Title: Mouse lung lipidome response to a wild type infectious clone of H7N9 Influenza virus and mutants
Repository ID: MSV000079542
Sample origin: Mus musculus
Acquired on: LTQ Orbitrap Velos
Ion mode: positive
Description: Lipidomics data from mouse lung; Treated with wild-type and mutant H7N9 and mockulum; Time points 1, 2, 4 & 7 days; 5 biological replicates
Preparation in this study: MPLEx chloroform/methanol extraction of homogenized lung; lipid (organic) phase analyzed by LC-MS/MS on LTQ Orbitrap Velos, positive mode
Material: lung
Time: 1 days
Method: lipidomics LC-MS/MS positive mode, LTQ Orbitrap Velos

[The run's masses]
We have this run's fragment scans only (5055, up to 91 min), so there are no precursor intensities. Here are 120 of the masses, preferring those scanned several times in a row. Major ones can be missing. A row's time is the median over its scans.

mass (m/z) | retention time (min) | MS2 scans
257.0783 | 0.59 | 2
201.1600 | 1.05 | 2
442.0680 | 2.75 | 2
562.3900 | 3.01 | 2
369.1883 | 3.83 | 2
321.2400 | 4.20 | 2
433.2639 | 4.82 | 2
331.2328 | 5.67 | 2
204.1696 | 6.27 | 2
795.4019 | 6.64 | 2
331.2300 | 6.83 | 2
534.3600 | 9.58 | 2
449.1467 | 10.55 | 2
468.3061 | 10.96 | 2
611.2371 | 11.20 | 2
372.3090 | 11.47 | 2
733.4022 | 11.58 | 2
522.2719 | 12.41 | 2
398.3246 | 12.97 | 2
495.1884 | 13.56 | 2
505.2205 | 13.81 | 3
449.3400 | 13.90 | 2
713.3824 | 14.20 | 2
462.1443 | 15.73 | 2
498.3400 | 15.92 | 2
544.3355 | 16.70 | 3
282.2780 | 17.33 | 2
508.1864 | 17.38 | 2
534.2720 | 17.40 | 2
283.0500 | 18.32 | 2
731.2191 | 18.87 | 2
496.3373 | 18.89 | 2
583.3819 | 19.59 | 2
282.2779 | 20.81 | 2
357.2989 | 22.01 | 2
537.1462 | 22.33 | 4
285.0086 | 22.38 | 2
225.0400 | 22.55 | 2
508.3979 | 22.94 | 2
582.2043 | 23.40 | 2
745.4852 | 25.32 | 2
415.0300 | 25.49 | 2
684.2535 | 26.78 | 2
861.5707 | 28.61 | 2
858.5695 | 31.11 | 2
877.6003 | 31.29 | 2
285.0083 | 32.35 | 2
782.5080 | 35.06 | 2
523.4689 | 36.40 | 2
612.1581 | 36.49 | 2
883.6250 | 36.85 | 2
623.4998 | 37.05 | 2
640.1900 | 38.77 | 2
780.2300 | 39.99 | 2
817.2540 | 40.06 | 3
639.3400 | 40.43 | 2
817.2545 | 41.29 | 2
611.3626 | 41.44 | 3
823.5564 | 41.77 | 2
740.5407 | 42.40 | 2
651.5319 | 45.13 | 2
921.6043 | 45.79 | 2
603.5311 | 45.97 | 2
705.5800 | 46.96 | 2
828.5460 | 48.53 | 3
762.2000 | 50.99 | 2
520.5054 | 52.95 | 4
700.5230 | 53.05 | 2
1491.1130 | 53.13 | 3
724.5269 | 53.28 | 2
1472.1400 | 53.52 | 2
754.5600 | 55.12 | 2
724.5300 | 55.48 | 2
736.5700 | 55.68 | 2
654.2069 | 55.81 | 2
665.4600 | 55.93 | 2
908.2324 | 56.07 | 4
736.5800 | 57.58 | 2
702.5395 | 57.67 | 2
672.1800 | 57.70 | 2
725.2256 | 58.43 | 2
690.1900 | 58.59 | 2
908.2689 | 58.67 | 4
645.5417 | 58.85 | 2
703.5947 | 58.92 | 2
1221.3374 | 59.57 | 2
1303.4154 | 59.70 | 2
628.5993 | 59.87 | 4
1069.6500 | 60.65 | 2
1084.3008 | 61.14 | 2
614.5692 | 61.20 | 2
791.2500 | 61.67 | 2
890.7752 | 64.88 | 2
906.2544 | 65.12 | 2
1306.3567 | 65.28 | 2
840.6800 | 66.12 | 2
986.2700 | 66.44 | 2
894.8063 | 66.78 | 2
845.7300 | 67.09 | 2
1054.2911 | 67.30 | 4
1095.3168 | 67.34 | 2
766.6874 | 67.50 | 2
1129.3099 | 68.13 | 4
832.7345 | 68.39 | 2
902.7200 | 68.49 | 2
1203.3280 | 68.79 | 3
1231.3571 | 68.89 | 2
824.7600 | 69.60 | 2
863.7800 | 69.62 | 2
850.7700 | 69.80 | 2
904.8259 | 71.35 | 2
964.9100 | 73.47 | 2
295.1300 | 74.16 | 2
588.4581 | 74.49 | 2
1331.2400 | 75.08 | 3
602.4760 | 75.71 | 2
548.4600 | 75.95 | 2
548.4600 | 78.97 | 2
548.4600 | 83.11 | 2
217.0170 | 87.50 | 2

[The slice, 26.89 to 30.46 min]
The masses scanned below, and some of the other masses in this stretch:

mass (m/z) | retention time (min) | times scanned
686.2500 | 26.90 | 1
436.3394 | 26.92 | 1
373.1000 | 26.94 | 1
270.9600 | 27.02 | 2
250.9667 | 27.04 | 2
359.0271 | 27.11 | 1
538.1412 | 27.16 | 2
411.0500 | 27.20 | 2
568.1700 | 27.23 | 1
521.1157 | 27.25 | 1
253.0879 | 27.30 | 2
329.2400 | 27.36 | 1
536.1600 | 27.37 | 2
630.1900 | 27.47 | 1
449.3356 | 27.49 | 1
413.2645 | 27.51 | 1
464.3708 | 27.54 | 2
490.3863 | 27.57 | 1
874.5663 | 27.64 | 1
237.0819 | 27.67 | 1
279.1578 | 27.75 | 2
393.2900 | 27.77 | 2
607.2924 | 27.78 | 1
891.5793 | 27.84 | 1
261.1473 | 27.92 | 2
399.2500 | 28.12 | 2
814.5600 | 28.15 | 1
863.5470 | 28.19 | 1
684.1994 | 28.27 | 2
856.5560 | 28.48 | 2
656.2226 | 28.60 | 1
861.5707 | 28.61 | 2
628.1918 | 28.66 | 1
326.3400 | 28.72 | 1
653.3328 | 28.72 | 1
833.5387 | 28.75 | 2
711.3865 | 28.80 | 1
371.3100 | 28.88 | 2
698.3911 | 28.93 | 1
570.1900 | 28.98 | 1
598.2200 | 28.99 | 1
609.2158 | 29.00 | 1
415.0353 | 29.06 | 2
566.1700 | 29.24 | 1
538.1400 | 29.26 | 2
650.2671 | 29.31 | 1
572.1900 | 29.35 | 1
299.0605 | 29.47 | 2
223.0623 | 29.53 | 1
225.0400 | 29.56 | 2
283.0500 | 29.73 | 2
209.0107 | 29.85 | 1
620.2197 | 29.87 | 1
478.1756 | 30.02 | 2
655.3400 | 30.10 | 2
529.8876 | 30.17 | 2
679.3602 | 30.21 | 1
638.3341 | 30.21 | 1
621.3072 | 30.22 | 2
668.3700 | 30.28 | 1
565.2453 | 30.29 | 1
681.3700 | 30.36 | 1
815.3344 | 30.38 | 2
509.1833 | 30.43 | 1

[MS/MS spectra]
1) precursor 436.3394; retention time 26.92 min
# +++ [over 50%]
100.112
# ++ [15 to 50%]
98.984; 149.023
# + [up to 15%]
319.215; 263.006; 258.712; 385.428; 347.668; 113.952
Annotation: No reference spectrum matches. Candidate ion formulas, none certain: C26H46NO4+, score 0.40. Small ions: 100.112 C6H14N+.

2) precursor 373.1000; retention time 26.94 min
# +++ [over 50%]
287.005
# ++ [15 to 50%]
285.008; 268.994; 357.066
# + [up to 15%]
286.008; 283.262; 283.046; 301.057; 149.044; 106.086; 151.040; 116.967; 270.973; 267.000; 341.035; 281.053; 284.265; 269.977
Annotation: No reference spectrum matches. Candidate ion formulas, none certain: C18H17N2O7+, score 0.15.

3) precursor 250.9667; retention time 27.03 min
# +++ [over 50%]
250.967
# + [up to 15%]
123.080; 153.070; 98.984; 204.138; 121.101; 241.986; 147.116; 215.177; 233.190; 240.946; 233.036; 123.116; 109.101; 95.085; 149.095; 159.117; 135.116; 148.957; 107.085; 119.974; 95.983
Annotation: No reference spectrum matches. No formula scored well.

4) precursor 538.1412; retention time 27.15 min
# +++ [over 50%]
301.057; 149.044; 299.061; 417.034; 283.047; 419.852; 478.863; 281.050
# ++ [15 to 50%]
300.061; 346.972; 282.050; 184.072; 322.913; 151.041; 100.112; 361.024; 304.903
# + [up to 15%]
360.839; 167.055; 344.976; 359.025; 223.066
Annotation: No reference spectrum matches. No formula scored well. Small ions: 100.112 C6H14N+.

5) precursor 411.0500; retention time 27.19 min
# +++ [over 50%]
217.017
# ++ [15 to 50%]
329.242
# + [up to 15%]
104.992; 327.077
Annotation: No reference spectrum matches. Candidate ion formulas, none certain: C12H15N2O14+, score 0.10.

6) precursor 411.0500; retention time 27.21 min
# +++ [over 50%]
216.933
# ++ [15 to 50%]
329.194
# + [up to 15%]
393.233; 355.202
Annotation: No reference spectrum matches. Candidate ion formulas, none certain: C13H19N2O9S2+, score 0.14.

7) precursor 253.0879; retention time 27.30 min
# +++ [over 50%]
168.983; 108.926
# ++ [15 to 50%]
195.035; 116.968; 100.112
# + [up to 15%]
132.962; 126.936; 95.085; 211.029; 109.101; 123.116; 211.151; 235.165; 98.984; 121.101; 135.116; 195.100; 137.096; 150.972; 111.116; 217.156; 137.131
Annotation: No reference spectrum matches. No formula scored well. Small ions: 135.116 C10H15+, 123.116 C9H15+, 121.101 C9H13+, 109.101 C8H13+, 95.085 C7H11+.

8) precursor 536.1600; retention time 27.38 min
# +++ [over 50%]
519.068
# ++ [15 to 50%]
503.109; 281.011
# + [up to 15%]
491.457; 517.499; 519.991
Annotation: Likely siloxane background ion. This scan alone may not settle the call. Confidence 0.93.

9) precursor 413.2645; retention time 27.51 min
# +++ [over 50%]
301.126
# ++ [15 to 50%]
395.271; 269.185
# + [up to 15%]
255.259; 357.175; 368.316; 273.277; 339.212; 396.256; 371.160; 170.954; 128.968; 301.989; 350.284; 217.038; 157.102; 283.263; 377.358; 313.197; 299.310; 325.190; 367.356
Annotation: Ion formula probably C24H38NaO4+. This scan alone may not settle the call. Some main peaks are unassigned, so the spectrum may be mixed.

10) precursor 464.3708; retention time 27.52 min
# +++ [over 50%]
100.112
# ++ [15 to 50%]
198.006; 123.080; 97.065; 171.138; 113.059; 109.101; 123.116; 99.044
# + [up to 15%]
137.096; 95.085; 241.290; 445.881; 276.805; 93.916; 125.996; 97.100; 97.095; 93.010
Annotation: Ion formula probably C28H50NO4+. This scan alone may not settle the call. Confidence 0.75.

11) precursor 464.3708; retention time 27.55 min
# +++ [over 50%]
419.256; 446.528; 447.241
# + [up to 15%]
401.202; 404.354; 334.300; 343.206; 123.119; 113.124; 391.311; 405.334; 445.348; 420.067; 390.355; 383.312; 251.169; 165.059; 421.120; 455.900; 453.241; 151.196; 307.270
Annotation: Ion formula probably C28H50NO4+. Some main peaks are unassigned, so the spectrum may be mixed.

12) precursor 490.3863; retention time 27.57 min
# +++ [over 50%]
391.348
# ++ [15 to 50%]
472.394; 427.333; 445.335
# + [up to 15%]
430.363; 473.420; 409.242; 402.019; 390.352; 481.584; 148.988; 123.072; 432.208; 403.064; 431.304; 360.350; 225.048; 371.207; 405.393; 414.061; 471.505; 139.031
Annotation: Ion formula probably C30H52NO4+. This scan alone may not settle the call.

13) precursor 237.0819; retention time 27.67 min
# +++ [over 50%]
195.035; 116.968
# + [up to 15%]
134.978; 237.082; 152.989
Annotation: Likely inorganic or metal-containing ion. Confidence 0.93.

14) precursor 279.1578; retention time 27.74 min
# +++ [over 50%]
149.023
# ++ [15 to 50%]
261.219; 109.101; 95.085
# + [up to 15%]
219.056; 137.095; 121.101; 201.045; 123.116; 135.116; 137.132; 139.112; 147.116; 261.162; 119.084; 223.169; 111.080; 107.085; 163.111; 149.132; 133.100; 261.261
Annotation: C16H23O4+; most likely C16H22O4 as [M+H]+. No structure assigned. Confidence 0.93.
Chance of each structure for C16H22O4 [M+H]+:
- Dibutyl phthalate, CCCCOC(=O)c1ccccc1C(=O)OCCCC 0.20
- Diisobutyl phthalate, CC(C)COC(=O)c1ccccc1C(=O)OCC(C)C 0.11
- MEHP, CCCCC(CC)COC(=O)c1ccccc1C(=O)O 0.06
- Octyl hydrogen phthalate, CCCCCCCCOC(=O)c1ccccc1C(=O)O 0.04
- none of these 0.59

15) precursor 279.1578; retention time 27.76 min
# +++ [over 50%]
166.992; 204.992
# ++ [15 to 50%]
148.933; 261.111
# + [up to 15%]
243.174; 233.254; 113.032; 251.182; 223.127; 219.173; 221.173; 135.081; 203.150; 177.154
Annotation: Ion formula C16H23O4+; adduct and structure open. This scan alone may not settle the call. Some main peaks are unassigned, so the spectrum may be mixed.

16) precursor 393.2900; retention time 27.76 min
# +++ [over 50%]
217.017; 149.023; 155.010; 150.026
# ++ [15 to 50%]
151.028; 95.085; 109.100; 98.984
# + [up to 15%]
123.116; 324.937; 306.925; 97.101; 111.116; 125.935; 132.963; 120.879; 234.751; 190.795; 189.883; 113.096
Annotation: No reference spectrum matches. No formula scored well. Small ions: 123.116 C9H15+, 111.116 C8H15+, 109.100 C8H13+, 97.101 C7H13+, 95.085 C7H11+.

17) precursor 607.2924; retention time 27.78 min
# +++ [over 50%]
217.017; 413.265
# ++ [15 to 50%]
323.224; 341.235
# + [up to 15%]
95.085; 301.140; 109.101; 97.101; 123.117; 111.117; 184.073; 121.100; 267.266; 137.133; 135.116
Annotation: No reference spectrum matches. No formula scored well. Small ions: 123.117 C9H15+, 109.101 C8H13+, 97.101 C7H13+, 95.085 C7H11+.

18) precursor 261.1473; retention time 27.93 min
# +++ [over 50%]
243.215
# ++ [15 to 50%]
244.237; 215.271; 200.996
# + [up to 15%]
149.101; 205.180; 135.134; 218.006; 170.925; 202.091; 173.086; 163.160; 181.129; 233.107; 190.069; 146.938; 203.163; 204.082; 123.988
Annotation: Ion formula probably C16H21O3+. Another ion of the same compound would help confirm this. Some main peaks are unassigned, so the spectrum may be mixed.

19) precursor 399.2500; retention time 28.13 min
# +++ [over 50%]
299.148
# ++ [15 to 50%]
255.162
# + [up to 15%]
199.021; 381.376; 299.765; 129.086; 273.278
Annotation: Ion formula C18H40O7P+; adduct and structure open. This scan alone may not settle the call. Some main peaks are unassigned, so the spectrum may be mixed.

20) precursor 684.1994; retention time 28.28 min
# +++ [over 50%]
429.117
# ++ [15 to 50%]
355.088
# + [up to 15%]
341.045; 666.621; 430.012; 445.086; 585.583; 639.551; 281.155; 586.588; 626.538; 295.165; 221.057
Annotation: Likely siloxane background ion. This scan alone may not settle the call. Confidence 0.93.

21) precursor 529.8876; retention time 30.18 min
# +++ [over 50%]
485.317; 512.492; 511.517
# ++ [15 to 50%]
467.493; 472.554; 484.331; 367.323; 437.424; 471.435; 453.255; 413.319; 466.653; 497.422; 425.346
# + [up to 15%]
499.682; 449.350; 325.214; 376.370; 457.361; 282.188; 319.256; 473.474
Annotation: Likely inorganic or metal-containing ion. This scan alone may not settle the call. Confidence 0.78.

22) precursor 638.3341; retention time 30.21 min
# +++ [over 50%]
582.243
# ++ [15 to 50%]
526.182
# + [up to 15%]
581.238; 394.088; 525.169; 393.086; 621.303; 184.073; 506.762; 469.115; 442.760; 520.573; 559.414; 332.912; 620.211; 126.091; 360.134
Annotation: Ion formula probably C33H54NO7P2+. Another ion of the same compound would help confirm this. Some main peaks are unassigned, so the spectrum may be mixed.

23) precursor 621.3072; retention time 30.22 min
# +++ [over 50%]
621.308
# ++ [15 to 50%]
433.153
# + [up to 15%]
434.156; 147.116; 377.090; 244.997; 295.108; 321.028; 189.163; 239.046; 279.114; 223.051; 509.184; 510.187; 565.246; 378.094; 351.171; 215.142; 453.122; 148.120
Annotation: C33H51O7P2+; most likely C33H50O7P2 as [M+H]+. No structure assigned. Confidence 0.89. Class: Benzene and substituted derivatives. This scan alone may not settle the call.
Chance of each structure for C33H50O7P2 [M+H]+:
- CC(C)(C)c1ccc(OP2OCC3(CO2)COP(=O)(Oc2ccc(C(C)(C)C)cc2C(C)(C)C)OC3)c(C(C)(C)C)c1 0.29
- CC(C)(C)c1ccc(OP2(=O)OCC3(CO2)COP(=O)(c2ccc(C(C)(C)C)cc2C(C)(C)C)OC3)c(C(C)(C)C)c1 (in silico) 0.03
- none of these 0.68

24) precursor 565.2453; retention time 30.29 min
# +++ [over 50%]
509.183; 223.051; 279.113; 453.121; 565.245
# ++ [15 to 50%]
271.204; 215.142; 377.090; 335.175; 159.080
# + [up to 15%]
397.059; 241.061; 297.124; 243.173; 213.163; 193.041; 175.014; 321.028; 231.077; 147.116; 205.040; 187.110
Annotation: Ion formula probably C29H43O7P2+. Confidence 0.58.

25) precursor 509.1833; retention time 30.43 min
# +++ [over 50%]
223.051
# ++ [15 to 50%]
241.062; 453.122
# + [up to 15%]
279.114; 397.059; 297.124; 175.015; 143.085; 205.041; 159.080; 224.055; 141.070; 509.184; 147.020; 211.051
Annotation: Likely metal adduct ion. Confidence 0.66.

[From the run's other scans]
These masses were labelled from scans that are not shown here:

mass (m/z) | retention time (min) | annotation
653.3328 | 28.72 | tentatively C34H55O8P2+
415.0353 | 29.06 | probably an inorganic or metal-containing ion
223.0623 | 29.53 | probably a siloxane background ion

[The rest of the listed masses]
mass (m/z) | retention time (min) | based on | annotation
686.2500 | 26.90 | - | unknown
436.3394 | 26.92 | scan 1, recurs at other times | unknown (perhaps background, or a peak's tail)
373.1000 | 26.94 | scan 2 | unknown
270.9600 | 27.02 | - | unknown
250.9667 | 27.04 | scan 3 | unknown
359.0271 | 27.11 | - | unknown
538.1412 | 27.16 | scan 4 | unknown
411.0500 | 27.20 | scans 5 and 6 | unknown
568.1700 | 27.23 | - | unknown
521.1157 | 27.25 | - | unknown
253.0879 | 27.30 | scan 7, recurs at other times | unknown (perhaps background, or a peak's tail)
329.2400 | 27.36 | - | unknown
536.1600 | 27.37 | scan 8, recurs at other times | probably a siloxane background ion (perhaps background, or a peak's tail)
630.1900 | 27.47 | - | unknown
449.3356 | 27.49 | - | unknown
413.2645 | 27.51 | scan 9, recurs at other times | tentatively C24H38NaO4+ (the spectrum may be mixed) (perhaps background, or a peak's tail)
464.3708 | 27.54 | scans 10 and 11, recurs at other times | tentatively C28H50NO4+ (perhaps background, or a peak's tail)
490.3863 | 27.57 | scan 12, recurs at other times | tentatively C30H52NO4+ (perhaps background, or a peak's tail)
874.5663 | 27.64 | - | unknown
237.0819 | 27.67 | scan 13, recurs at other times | probably an inorganic or metal-containing ion (perhaps background, or a peak's tail)
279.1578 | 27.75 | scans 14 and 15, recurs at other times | probably C16H22O4 [M+H]+ (perhaps background, or a peak's tail)
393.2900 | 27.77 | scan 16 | unknown
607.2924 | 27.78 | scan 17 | unknown
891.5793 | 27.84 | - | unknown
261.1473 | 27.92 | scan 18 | tentatively C16H21O3+ (the spectrum may be mixed)
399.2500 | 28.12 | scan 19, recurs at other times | probably C18H40O7P+ (the spectrum may be mixed) (perhaps background, or a peak's tail)
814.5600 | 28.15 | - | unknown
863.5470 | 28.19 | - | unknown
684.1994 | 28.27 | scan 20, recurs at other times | probably a siloxane background ion (perhaps background, or a peak's tail)
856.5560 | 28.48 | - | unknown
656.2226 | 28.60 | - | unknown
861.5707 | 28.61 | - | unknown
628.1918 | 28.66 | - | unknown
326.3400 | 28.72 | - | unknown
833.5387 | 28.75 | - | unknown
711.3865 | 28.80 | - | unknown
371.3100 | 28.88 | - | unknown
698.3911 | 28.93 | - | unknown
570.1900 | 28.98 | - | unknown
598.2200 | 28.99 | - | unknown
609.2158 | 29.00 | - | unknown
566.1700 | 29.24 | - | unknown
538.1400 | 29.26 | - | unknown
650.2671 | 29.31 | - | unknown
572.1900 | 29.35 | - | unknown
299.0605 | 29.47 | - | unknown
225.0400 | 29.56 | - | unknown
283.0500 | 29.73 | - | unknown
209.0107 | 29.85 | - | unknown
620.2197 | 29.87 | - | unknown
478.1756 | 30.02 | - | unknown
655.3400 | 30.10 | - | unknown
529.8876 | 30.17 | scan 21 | probably an inorganic or metal-containing ion
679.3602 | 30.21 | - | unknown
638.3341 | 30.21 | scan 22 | tentatively C33H54NO7P2+ (the spectrum may be mixed)
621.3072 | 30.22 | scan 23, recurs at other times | probably C33H50O7P2 [M+H]+ (perhaps background, or a peak's tail)
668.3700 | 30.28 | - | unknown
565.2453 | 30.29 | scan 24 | tentatively C29H43O7P2+
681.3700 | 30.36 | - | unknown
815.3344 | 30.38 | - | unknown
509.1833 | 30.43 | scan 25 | probably a metal adduct ion